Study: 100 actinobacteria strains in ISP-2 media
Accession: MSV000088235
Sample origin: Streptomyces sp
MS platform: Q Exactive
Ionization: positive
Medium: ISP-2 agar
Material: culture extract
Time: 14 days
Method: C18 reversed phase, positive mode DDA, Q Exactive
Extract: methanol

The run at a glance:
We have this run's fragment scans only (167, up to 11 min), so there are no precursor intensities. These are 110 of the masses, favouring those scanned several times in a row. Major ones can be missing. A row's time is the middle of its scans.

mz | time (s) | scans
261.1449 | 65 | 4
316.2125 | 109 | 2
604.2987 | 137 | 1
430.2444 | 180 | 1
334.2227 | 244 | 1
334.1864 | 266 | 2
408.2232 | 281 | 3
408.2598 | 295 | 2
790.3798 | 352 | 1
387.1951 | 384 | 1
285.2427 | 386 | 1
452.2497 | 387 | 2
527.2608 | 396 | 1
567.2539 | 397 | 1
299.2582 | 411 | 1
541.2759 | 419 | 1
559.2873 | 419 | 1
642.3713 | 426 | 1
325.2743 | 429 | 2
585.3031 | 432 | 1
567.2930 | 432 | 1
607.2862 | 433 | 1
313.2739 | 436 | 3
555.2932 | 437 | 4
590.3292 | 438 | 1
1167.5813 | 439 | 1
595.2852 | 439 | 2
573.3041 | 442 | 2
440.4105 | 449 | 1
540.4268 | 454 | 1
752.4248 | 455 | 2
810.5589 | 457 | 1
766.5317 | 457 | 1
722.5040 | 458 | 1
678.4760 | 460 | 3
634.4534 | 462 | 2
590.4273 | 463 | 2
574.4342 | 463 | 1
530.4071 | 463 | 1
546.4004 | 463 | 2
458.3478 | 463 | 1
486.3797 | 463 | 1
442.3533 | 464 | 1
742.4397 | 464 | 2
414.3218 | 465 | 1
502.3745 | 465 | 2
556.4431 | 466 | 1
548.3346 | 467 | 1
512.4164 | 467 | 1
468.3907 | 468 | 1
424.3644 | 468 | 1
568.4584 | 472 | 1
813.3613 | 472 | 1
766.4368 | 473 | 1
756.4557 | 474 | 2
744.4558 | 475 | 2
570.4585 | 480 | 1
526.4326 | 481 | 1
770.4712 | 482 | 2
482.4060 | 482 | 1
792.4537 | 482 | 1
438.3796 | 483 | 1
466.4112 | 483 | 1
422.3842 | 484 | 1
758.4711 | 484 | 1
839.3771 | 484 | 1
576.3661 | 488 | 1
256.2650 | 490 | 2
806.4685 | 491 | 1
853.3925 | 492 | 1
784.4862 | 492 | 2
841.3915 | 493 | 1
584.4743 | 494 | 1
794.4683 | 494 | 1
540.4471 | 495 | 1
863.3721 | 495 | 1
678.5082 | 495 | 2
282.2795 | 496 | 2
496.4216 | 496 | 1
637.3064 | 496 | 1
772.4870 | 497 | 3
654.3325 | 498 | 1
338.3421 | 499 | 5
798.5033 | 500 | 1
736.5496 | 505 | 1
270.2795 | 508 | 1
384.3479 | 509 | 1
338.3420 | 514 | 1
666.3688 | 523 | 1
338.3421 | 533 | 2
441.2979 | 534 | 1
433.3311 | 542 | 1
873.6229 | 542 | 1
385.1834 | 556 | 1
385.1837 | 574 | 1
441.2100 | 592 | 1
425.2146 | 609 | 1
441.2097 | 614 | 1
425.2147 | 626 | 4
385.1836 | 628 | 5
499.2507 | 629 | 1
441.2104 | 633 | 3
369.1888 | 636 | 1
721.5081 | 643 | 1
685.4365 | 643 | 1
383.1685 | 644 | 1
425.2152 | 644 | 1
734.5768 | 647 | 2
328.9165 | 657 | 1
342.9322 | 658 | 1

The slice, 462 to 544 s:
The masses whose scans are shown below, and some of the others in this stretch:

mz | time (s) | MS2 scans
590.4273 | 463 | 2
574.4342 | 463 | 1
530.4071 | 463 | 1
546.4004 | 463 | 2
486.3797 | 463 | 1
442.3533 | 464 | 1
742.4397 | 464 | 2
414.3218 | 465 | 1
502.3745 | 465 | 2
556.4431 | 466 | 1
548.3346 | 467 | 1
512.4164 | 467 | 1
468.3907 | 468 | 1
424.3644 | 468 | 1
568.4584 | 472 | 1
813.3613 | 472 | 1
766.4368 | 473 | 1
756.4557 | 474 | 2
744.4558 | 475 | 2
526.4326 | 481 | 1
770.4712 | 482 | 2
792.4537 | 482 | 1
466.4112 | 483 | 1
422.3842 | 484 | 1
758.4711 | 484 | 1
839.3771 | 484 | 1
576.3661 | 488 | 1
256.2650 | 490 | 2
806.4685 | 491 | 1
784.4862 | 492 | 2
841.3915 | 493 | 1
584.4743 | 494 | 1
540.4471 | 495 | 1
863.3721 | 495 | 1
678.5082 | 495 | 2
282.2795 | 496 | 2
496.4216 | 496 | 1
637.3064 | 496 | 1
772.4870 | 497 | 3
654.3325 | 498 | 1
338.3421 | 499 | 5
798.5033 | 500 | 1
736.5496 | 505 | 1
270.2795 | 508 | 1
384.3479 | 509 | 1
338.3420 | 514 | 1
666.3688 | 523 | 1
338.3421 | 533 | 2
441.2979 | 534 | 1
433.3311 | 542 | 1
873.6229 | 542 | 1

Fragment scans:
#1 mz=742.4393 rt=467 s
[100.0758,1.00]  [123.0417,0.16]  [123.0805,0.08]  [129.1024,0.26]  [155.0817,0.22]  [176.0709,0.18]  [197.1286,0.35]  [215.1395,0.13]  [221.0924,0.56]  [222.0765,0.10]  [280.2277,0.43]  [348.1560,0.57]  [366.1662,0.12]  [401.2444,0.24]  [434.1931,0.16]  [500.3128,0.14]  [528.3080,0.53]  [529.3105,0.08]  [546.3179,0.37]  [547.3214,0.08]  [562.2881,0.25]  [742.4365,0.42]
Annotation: C39H60N5O9+; most likely C39H59N5O9 as [M+H]+. No structure assigned. This scan alone may not settle the call. (p = 0.74).
Candidates for C39H59N5O9 [M+H]+, with the chance of each: CCCCCCCCCCCC(OC(=O)C(CCCCN(O)C(C)=O)NC(=O)c1coc(-c2ccccc2)n1)C(C)C(=O)NC1CCCCN(O)C1=O (in silico), p=0.12 | Nocardimicin C, CCCCCCCCCCCC(OC(=O)C(CCCCN(O)C(C)=O)NC(=O)c1coc(-c2ccccc2O)n1)C(C)C(=O)NC1CCCCNC1=O, p=0.05 | something else, p=0.83
Peaks: 742.4365: C39H60N5O9+ (precursor) | 562.2881: C27H40N5O8+ (loss of C12H20O) | 546.3179: C29H44N3O7+ (loss of C10H16N2O2) | 528.3080: C29H42N3O6+ | 500.3128: C28H42N3O5+ | 434.1931: C21H28N3O7+ | 401.2444: C23H33N2O4+ | 366.1662: C17H24N3O6+ | 348.1560: C17H22N3O5+ | 280.2277: C17H30NO2+ | 221.0924: C11H13N2O3+ | 215.1395: C10H19N2O3+ | 197.1286: C10H17N2O2+ | 176.0709: C10H10NO2+ | 155.0817: C7H11N2O2+ | 129.1024: C6H13N2O+ | 100.0758: C5H10NO+

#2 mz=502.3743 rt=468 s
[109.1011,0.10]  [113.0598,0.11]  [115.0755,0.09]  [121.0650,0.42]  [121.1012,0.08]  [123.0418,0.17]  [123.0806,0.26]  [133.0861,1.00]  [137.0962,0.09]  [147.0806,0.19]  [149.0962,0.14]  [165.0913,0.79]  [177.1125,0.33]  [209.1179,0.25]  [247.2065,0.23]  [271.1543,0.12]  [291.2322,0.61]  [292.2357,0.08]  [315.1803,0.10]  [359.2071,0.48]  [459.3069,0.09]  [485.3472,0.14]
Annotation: [M+NH4]+ of C27H48O7; a weak lead is CCCCCCCCCc1ccc(OCCOCCOCCOCCOCCOCCO)cc1 or something close to it. (p = 0.51).
Candidates for C27H48O7 [M+NH4]+, with the chance of each: CCCCCCCCCc1ccc(OCCOCCOCCOCCOCCOCCO)cc1, p=0.37 | CCCCCCC(C)(C)c1ccc(OCCOCCOCCOCCOCCOCCO)cc1, p=0.29 | CCC(C)CCC(CC)c1ccc(OCCOCCOCCOCCOCCOCCO)cc1, p=0.04 | something else, p=0.30
Peaks: 485.3472: C27H49O7+ (loss of NH3) | 359.2071: C18H31O7+ (loss of C9H21N) | 315.1803: C16H27O6+ (loss of C11H25NO) | 271.1543: C14H23O5+ | 247.2065: C17H27O+ | 209.1179: C12H17O3+ | 165.0913: C10H13O2+ | 149.0962: C10H13O+ | 147.0806: C10H11O+ | 137.0962: C9H13O+ | 121.1012: C9H13+ | 121.0650: C8H9O+ | 115.0755: C6H11O2+ | 113.0598: C6H9O2+ | 109.1011: C8H13+

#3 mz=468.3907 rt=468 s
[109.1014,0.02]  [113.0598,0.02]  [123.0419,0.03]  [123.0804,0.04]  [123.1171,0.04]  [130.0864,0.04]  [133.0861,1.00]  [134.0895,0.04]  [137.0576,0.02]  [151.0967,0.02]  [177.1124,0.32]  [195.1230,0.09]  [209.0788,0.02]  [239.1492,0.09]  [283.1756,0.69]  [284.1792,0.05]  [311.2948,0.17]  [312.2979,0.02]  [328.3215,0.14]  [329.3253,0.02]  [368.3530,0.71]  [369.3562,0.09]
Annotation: Best ion formula, uncertain: C24H54NO7+. This scan alone may not settle the call. (p = 0.68).
Peaks: 368.3530: C23H46NO2+ | 283.1756: C12H27O7+ (loss of C12H27N) | 239.1492: C10H23O6+ | 195.1230: C8H19O5+

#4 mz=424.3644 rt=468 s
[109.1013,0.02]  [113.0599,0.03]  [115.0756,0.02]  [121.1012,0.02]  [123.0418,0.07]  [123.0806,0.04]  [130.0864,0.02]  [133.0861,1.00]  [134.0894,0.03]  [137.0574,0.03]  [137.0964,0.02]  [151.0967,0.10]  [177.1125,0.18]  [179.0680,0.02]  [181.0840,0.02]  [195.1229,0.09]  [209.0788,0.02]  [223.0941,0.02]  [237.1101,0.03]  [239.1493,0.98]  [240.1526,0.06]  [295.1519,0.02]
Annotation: [M+NH4]+ of C22H46O6; probably Laureth-5, CCCCCCCCCCCCOCCOCCOCCOCCOCCO or a near isomer. (p = 0.79).
Candidates for C22H46O6 [M+NH4]+, with the chance of each: Laureth-5, CCCCCCCCCCCCOCCOCCOCCOCCOCCO, p=0.44 | CCCCCCCCCCC(C)OCCOCCOCCOCCOCCO, p=0.17 | CCCCCCCCCC(CC)OCCOCCOCCOCCOCCO, p=0.04 | CCCCCCCC(CCCC)OCCOCCOCCOCCOCCO, p=0.03 | something else, p=0.32
Peaks: 239.1493: C10H23O6+ (loss of C12H27N) | 195.1229: C8H19O5+ | 151.0967: C6H15O4+

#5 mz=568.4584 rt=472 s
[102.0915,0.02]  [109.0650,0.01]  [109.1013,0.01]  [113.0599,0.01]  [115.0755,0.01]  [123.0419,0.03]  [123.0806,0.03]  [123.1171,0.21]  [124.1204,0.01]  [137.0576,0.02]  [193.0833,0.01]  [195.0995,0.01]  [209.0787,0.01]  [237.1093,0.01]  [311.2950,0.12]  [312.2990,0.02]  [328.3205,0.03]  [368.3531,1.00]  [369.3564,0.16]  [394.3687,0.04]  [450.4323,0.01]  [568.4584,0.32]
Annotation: C33H62NO6+; most likely C33H61NO6 as [M+H]+. No structure assigned. (p = 0.84).
Candidates for C33H61NO6 [M+H]+, with the chance of each: CCCCCCCCCCCCCCCCCC(=O)OCCN1C(C)(C)CC(OC(=O)CCC(=O)O)CC1(C)C (in silico), p=0.21 | something else, p=0.79
Peaks: 568.4584: C33H62NO6+ (precursor) | 394.3687: C25H48NO2+ (loss of C8H14O4) | 368.3531: C23H46NO2+ | 311.2950: C20H39O2+ | 123.1171: C9H15+

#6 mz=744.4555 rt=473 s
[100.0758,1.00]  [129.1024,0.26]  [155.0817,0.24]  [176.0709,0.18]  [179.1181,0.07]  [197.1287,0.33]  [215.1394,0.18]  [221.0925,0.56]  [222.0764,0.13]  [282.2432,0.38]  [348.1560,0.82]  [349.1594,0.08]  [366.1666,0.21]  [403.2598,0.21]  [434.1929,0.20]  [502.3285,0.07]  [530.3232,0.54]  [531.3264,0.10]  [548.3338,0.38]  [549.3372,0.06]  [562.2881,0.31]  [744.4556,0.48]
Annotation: C39H62N5O9+; most likely C39H61N5O9 as [M+H]+. No structure assigned. (p = 0.78).
Candidates for C39H61N5O9 [M+H]+, with the chance of each: CCCCCCCCCCCC(=O)N(O)CCCCC(NC(=O)C1(C)COC(c2ccccc2O)=N1)C(=O)OC(C)CC(=O)NC1CCCCNC1=O (in silico), p=0.10 | something else, p=0.90
Peaks: 744.4556: C39H62N5O9+ (precursor) | 562.2881: C27H40N5O8+ (loss of C12H22O) | 548.3338: C29H46N3O7+ (loss of C10H16N2O2) | 530.3232: C29H44N3O6+ | 502.3285: C28H44N3O5+ | 434.1929: C21H28N3O7+ | 403.2598: C23H35N2O4+ | 366.1666: C17H24N3O6+ | 348.1560: C17H22N3O5+ | 282.2432: C17H32NO2+ | 221.0925: C11H13N2O3+ | 215.1394: C10H19N2O3+ | 197.1287: C10H17N2O2+ | 179.1181: C10H15N2O+ | 176.0709: C10H10NO2+ | 155.0817: C7H11N2O2+ | 129.1024: C6H13N2O+ | 100.0758: C5H10NO+

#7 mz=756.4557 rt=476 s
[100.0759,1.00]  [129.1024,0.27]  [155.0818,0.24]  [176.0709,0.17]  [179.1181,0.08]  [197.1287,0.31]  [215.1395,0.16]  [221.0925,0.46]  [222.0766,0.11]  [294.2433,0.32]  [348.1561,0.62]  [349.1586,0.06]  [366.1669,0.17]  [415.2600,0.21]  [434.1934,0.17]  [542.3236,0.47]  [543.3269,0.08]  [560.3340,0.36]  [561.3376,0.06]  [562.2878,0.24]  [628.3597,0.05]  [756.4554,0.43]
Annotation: C40H62N5O9+; most likely C40H61N5O9 as [M+H]+. No structure assigned. This scan alone may not settle the call. (p = 0.78).
Peaks: 756.4554: C40H62N5O9+ (precursor) | 628.3597: C34H50N3O8+ (loss of C6H12N2O) | 562.2878: C27H40N5O8+ (loss of C13H22O) | 542.3236: C30H44N3O6+ | 434.1934: C21H28N3O7+ | 415.2600: C24H35N2O4+ | 366.1669: C17H24N3O6+ | 348.1561: C17H22N3O5+ | 294.2433: C18H32NO2+ | 221.0925: C11H13N2O3+ | 215.1395: C10H19N2O3+ | 197.1287: C10H17N2O2+ | 179.1181: C10H15N2O+ | 176.0709: C10H10NO2+ | 155.0818: C7H11N2O2+ | 129.1024: C6H13N2O+ | 100.0759: C5H10NO+

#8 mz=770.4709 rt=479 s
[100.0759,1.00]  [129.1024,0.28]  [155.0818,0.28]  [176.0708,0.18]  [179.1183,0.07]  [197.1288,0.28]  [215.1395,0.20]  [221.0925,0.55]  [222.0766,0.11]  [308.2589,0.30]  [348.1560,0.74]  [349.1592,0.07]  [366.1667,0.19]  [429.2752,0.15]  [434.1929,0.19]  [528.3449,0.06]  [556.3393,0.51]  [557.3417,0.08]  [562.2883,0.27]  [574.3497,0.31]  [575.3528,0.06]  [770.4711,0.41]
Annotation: Best ion formula, uncertain: C41H64N5O9+. (p = 0.54).
Candidates for C41H63N5O9 [M+H]+, with the chance of each: CCCCCCCCCCCC=CC(=O)N(O)CCCCC(NC(=O)C1(C)COC(c2ccccc2O)=N1)C(=O)OC(C)CC(=O)NC1CCCCNC1=O (in silico), p=0.10 | CCCCCCCCCCCC=CC(=O)N(O)CCCCC(NC(=O)C1N=C(c2ccccc2O)OC1C)C(=O)OC(C)CC(=O)NC1CCCCNC1=O (in silico), p=0.03 | something else, p=0.87
Peaks: 770.4711: C41H64N5O9+ (precursor) | 562.2883: C27H40N5O8+ | 556.3393: C31H46N3O6+ | 434.1929: C21H28N3O7+ | 429.2752: C25H37N2O4+ | 366.1667: C17H24N3O6+ | 348.1560: C17H22N3O5+ | 308.2589: C19H34NO2+ | 221.0925: C11H13N2O3+ | 215.1395: C10H19N2O3+ | 197.1288: C10H17N2O2+ | 179.1183: C10H15N2O+ | 176.0708: C10H10NO2+ | 155.0818: C7H11N2O2+ | 129.1024: C6H13N2O+ | 100.0759: C5H10NO+

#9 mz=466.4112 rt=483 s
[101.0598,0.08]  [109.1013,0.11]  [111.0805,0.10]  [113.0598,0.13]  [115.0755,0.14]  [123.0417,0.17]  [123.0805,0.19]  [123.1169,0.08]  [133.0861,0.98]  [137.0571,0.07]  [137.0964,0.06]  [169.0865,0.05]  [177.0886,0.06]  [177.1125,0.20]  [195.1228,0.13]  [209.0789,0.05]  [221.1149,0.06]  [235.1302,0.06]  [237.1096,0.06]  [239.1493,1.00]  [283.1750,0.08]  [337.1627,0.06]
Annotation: Best ion formula, uncertain: C25H56NO6+. (p = 0.57).
Candidates for C25H52O6 [M+NH4]+, with the chance of each: CCCCCCCCCCCCCCCOCCOCCOCCOCCOCCO, p=0.22 | CCCCCCCCCCCCCC(C)OCCOCCOCCOCCOCCO (in silico), p=0.03 | something else, p=0.75
Peaks: 239.1493: C10H23O6+ | 195.1228: C8H19O5+ | 169.0865: C9H13O3+ | 137.0964: C9H13O+ | 123.1169: C9H15+ | 115.0755: C6H11O2+ | 113.0598: C6H9O2+ | 111.0805: C7H11O+ | 109.1013: C8H13+ | 101.0598: C5H9O2+

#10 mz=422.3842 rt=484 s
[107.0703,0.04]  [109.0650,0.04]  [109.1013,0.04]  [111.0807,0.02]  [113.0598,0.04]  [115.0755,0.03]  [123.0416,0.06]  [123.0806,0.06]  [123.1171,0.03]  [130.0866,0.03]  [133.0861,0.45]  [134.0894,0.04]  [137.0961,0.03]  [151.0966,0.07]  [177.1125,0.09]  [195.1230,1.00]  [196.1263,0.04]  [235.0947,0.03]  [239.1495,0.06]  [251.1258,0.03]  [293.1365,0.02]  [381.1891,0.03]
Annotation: C23H52NO5+; most likely C23H48O5 as [M+NH4]+. No structure assigned. (p = 0.83).
Candidates for C23H48O5 [M+NH4]+, with the chance of each: 2-[2-[2-(2-pentadecoxyethoxy)ethoxy]ethoxy]ethanol, CCCCCCCCCCCCCCCOCCOCCOCCOCCO, p=0.48 | something else, p=0.52
Peaks: 195.1230: C8H19O5+ | 151.0966: C6H15O4+ | 109.1013: C8H13+ | 109.0650: C7H9O+ | 107.0703: C4H11O3+

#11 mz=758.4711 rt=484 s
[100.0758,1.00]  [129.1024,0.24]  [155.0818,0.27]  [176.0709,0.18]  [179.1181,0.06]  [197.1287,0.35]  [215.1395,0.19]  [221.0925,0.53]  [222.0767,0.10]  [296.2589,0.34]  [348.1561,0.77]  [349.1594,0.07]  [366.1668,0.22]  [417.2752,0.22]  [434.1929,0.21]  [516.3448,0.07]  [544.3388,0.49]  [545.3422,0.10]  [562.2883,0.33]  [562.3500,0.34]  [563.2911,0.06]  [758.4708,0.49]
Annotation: C40H64N5O9+; most likely C40H63N5O9 as [M+H]+. No structure assigned. This scan alone may not settle the call. (p = 0.72).
Peaks: 758.4708: C40H64N5O9+ (precursor) | 562.2883: C27H40N5O8+ (loss of C13H24O) | 544.3388: C30H46N3O6+ | 434.1929: C21H28N3O7+ | 417.2752: C24H37N2O4+ | 366.1668: C17H24N3O6+ | 348.1561: C17H22N3O5+ | 296.2589: C18H34NO2+ | 221.0925: C11H13N2O3+ | 215.1395: C10H19N2O3+ | 197.1287: C10H17N2O2+ | 179.1181: C10H15N2O+ | 176.0709: C10H10NO2+ | 155.0818: C7H11N2O2+ | 129.1024: C6H13N2O+ | 100.0758: C5H10NO+

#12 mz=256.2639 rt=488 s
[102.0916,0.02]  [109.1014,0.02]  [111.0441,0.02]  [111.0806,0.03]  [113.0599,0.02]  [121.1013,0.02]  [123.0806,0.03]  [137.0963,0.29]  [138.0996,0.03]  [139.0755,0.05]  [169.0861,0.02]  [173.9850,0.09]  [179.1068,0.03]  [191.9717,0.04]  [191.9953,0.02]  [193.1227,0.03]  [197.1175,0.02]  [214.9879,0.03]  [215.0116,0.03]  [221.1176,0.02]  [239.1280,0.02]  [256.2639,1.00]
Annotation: Low-mass fragments fit 102.0916 C5H12NO+.

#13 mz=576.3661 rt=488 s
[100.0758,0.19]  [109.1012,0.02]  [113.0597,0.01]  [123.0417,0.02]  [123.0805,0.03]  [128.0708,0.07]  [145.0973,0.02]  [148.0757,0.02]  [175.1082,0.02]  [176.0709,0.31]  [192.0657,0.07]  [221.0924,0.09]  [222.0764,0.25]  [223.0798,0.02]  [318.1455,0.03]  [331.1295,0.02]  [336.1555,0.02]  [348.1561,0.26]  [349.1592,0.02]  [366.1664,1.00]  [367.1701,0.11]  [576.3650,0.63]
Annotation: Ranked ion formulas (unconfirmed): C31H50N3O7+, score 0.53. If right, neutral C31H49N3O7, [M+H]+. If C31H50N3O7+: fragment formulas: 366.1664 C17H24N3O6+, 348.1561 C17H22N3O5+, 222.0764 C11H12NO4+, 221.0924 C11H13N2O3+, 192.0657 C10H10NO3+, 176.0709 C10H10NO2+, 128.0708 C6H10NO2+, 100.0758 C5H10NO+.

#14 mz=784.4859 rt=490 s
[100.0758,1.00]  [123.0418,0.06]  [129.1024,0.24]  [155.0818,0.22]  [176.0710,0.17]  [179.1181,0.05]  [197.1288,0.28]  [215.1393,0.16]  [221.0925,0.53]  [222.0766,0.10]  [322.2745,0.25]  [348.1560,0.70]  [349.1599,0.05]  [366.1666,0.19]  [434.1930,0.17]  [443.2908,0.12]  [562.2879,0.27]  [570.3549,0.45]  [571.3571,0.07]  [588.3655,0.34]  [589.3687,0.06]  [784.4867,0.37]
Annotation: Best ion formula, uncertain: C42H66N5O9+. (p = 0.63).
Peaks: 784.4867: C42H66N5O9+ (precursor) | 570.3549: C32H48N3O6+ | 562.2879: C27H40N5O8+ | 443.2908: C26H39N2O4+ | 434.1930: C21H28N3O7+ | 366.1666: C17H24N3O6+ | 348.1560: C17H22N3O5+ | 322.2745: C20H36NO2+ | 221.0925: C11H13N2O3+ | 215.1393: C10H19N2O3+ | 197.1288: C10H17N2O2+ | 179.1181: C10H15N2O+ | 176.0710: C10H10NO2+ | 155.0818: C7H11N2O2+ | 129.1024: C6H13N2O+ | 100.0758: C5H10NO+

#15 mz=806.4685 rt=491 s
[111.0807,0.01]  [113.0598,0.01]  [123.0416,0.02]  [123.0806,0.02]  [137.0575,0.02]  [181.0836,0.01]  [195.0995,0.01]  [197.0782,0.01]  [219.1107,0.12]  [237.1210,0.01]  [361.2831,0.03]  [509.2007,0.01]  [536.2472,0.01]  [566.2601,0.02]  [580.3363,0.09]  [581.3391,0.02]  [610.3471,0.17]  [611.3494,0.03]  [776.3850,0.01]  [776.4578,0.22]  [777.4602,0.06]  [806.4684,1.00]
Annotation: Losses from the precursor: CH2O to 776.4578. Low-mass fragments fit 113.0598 C6H9O2+.

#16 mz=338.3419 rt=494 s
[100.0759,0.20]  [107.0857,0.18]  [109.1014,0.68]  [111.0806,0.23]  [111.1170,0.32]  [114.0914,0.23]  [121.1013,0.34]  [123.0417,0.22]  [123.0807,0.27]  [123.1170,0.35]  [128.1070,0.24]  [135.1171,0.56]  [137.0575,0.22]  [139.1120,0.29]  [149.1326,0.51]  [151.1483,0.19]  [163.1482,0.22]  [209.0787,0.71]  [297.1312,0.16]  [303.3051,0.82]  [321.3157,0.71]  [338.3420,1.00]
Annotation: Tentatively the lipid FA 22:1 amide (C22H43NO, [M+H]+). (p = 0.59).
Peaks: 338.3420: C22H44NO+ (precursor) | 321.3157: C22H41O+ (loss of NH3) | 303.3051: C22H39+ (loss of H2O + NH3) | 163.1482: C12H19+ | 151.1483: C11H19+ (loss of C11H25NO) | 149.1326: C11H17+ | 139.1120: C9H15O+ (loss of C13H29N) | 135.1171: C10H15+ | 128.1070: C7H14NO+ | 123.1170: C9H15+ | 121.1013: C9H13+ | 114.0914: C6H12NO+ | 111.1170: C8H15+ | 111.0806: C7H11O+ | 109.1014: C8H13+ | 107.0857: C8H11+ | 100.0759: C5H10NO+

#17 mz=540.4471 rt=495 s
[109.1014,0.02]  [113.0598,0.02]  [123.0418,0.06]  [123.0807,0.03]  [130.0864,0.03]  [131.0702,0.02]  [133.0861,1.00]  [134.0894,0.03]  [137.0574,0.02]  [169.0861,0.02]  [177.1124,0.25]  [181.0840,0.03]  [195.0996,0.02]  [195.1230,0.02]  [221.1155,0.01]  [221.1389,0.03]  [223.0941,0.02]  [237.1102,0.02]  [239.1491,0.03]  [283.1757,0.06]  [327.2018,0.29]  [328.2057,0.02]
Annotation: [M+NH4]+ of C28H58O8; a weak lead is CCCCCCCCCCCCCCOCCOCCOCCOCCOCCOCCOCCO or something close to it. (p = 0.51). Likely class: Organooxygen compounds.
Peaks: 327.2018: C14H31O8+ | 283.1757: C12H27O7+

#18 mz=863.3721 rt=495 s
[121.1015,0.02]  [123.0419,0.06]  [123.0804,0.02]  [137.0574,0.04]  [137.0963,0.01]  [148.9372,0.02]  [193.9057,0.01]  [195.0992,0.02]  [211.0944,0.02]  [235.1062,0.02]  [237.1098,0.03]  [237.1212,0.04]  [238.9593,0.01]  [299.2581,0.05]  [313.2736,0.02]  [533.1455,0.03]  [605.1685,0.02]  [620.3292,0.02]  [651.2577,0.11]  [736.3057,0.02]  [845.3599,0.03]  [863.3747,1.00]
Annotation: Losses from the precursor: H2O to 845.3599. Low-mass fragments fit 137.0963 C9H13O+, 121.1015 C9H13+.

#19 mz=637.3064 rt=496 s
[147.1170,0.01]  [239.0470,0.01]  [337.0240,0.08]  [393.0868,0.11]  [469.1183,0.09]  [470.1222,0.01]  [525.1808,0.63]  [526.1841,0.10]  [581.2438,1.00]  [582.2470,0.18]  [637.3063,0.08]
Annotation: Best ion formula, uncertain: C33H51O8P2+. (p = 0.58).
Candidates for C33H50O8P2 [M+H]+, with the chance of each: CC(C)(C)c1ccc(OP2(=O)OCC3(CO2)COP(=O)(Oc2ccc(C(C)(C)C)cc2C(C)(C)C)OC3)c(C(C)(C)C)c1, p=0.47 | something else, p=0.53
Peaks: 637.3063: C33H51O8P2+ (precursor) | 581.2438: C29H43O8P2+ (loss of C4H8) | 525.1808: C25H35O8P2+ (loss of C8H16) | 469.1183: C21H27O8P2+ (loss of C12H24) | 393.0868: C15H23O8P2+ | 337.0240: C11H15O8P2+

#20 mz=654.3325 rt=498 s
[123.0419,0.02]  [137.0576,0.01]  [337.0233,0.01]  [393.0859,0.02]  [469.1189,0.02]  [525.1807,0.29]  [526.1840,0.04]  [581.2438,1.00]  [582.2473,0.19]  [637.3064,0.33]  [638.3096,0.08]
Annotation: Best ion formula, uncertain: C33H54NO8P2+. This spectrum alone may not be enough to confirm it. (p = 0.63).
Candidates for C33H50O8P2 [M+NH4]+, with the chance of each: CC(C)(C)c1ccc(OP2(=O)OCC3(CO2)COP(=O)(Oc2ccc(C(C)(C)C)cc2C(C)(C)C)OC3)c(C(C)(C)C)c1, p=0.30 | something else, p=0.70
Peaks: 637.3064: C33H51O8P2+ (loss of NH3) | 581.2438: C29H43O8P2+ (loss of C4H11N) | 525.1807: C25H35O8P2+ (loss of C8H19N)

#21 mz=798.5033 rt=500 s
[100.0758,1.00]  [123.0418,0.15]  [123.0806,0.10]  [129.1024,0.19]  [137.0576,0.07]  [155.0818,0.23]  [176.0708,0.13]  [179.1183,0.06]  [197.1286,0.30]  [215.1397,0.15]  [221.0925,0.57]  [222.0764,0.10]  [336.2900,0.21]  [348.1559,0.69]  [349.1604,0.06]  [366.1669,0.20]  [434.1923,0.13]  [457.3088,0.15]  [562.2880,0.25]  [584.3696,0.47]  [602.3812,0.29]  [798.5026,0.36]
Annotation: Low-mass fragments fit 129.1024 C6H13N2O+, 100.0758 C5H10NO+.

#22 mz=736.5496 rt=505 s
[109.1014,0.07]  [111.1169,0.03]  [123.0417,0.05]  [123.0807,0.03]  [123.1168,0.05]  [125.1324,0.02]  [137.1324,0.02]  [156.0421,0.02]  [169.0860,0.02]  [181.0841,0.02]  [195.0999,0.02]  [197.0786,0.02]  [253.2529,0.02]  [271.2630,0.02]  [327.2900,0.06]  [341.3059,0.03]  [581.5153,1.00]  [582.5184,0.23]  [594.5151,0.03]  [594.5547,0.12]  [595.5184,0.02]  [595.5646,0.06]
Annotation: Best ion formula, uncertain: C39H79NO9P+. (p = 0.74).
Peaks: 595.5646: C38H75O4+ (loss of CH4NO5P) | 581.5153: C36H69O5+ (loss of C3H10NO4P) | 327.2900: C20H39O3+ | 123.1168: C9H15+ | 109.1014: C8H13+

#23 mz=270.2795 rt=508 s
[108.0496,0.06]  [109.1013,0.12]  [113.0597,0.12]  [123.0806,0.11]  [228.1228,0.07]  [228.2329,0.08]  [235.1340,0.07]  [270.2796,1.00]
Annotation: C17H36NO+; most likely C17H35NO as [M+H]+. No structure assigned.

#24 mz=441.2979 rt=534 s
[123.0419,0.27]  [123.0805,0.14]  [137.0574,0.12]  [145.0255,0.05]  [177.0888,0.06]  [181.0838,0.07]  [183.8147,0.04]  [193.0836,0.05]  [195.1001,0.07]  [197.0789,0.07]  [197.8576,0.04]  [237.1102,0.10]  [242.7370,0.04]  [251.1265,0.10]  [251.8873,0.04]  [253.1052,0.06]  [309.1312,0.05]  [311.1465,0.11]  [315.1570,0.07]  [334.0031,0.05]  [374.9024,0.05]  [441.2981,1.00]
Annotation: Best ion formula, uncertain: C26H42NaO4+. This scan alone may not settle the call. (p = 0.70).
Candidates for C26H42O4 [M+Na]+, with the chance of each: CCCCC=CCCCCCCCCCCCCCC1=C(O)C(=O)C(C)=C(O)C1=O, p=0.17 | something else, p=0.83
Peaks: 441.2981: C26H42NaO4+ (precursor) | 315.1570: C17H24NaO4+ (loss of C9H18) | 237.1102: C11H18NaO4+ | 197.0789: C8H14NaO4+ | 195.1001: C9H16NaO3+ | 193.0836: C9H14NaO3+ | 181.0838: C8H14NaO3+ | 177.0888: C9H14NaO2+ | 145.0255: C7H6NaO2+ | 137.0574: C6H10NaO2+

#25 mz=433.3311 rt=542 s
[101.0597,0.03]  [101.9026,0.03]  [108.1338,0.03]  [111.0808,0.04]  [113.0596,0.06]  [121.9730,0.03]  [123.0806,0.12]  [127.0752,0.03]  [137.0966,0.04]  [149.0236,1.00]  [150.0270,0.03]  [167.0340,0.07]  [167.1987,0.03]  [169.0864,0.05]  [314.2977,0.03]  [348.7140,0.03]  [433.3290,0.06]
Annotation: Best ion formula, uncertain: C27H45O4+. (p = 0.87).
Peaks: 433.3290: C27H45O4+ (precursor) | 169.0864: C9H13O3+ | 167.0340: C8H7O4+ | 149.0236: C8H5O3+ | 113.0596: C6H9O2+

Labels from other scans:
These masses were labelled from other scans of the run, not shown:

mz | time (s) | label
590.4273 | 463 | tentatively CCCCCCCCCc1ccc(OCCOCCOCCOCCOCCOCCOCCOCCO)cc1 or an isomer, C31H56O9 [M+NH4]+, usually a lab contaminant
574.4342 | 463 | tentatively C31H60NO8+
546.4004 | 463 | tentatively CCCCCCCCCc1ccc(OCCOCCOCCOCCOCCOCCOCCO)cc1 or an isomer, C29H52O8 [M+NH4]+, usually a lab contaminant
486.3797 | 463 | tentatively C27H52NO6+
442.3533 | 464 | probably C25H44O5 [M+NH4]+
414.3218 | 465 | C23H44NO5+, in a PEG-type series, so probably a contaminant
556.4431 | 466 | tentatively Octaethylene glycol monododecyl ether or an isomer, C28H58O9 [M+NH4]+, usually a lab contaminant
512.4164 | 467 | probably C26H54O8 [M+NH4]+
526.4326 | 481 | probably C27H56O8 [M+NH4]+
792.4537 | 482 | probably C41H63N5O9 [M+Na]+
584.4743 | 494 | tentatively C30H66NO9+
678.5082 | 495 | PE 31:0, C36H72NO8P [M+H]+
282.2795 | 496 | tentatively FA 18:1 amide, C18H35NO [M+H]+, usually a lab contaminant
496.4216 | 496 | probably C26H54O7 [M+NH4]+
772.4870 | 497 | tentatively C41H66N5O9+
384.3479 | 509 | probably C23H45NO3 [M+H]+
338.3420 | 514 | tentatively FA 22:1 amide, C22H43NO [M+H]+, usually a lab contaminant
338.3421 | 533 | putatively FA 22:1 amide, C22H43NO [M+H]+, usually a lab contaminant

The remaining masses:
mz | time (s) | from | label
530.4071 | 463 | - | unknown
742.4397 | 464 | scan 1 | probably C39H59N5O9 [M+H]+
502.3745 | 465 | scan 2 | tentatively CCCCCCCCCc1ccc(OCCOCCOCCOCCOCCOCCO)cc1 or an isomer, C27H48O7 [M+NH4]+, usually a lab contaminant
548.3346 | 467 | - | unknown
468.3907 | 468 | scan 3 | tentatively C24H54NO7+
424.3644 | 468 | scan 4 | likely Laureth-5 or an isomer, C22H46O6 [M+NH4]+, usually a lab contaminant
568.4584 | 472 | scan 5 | probably C33H61NO6 [M+H]+
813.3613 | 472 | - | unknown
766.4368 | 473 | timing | probably [M+Na]+ of the molecule that gives 744.4558 (C39H61N5O9)
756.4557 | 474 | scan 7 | probably C40H61N5O9 [M+H]+
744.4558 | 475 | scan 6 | probably C39H61N5O9 [M+H]+
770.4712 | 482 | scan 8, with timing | probably [M+H]+ of the molecule that gives 792.4537 (C41H63N5O9)
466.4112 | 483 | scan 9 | tentatively C25H56NO6+
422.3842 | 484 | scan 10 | probably C23H48O5 [M+NH4]+
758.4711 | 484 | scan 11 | probably C40H63N5O9 [M+H]+
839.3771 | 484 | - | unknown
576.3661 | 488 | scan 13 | unknown
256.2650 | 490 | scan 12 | unknown
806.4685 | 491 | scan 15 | unknown
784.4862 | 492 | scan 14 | tentatively C42H66N5O9+
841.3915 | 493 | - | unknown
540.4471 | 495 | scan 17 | tentatively CCCCCCCCCCCCCCOCCOCCOCCOCCOCCOCCOCCO or an isomer, C28H58O8 [M+NH4]+, usually a lab contaminant
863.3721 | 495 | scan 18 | unknown
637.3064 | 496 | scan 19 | tentatively C33H51O8P2+
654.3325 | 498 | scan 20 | tentatively C33H54NO8P2+
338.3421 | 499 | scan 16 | tentatively FA 22:1 amide, C22H43NO [M+H]+, usually a lab contaminant
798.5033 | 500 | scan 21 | unknown
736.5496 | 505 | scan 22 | tentatively C39H79NO9P+
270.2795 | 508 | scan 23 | probably C17H35NO [M+H]+
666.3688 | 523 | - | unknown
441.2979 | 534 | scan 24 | tentatively C26H42NaO4+
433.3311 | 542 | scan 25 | tentatively C27H45O4+
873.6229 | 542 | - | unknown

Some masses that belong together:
- At 475 s, 2 masses probably come from one molecule, C39H61N5O9: 744.4558 [M+H]+ and 766.4368 [M+Na]+.
- At 482 s, 2 masses probably come from one molecule, C41H63N5O9: 792.4537 [M+Na]+ and 770.4712 [M+H]+.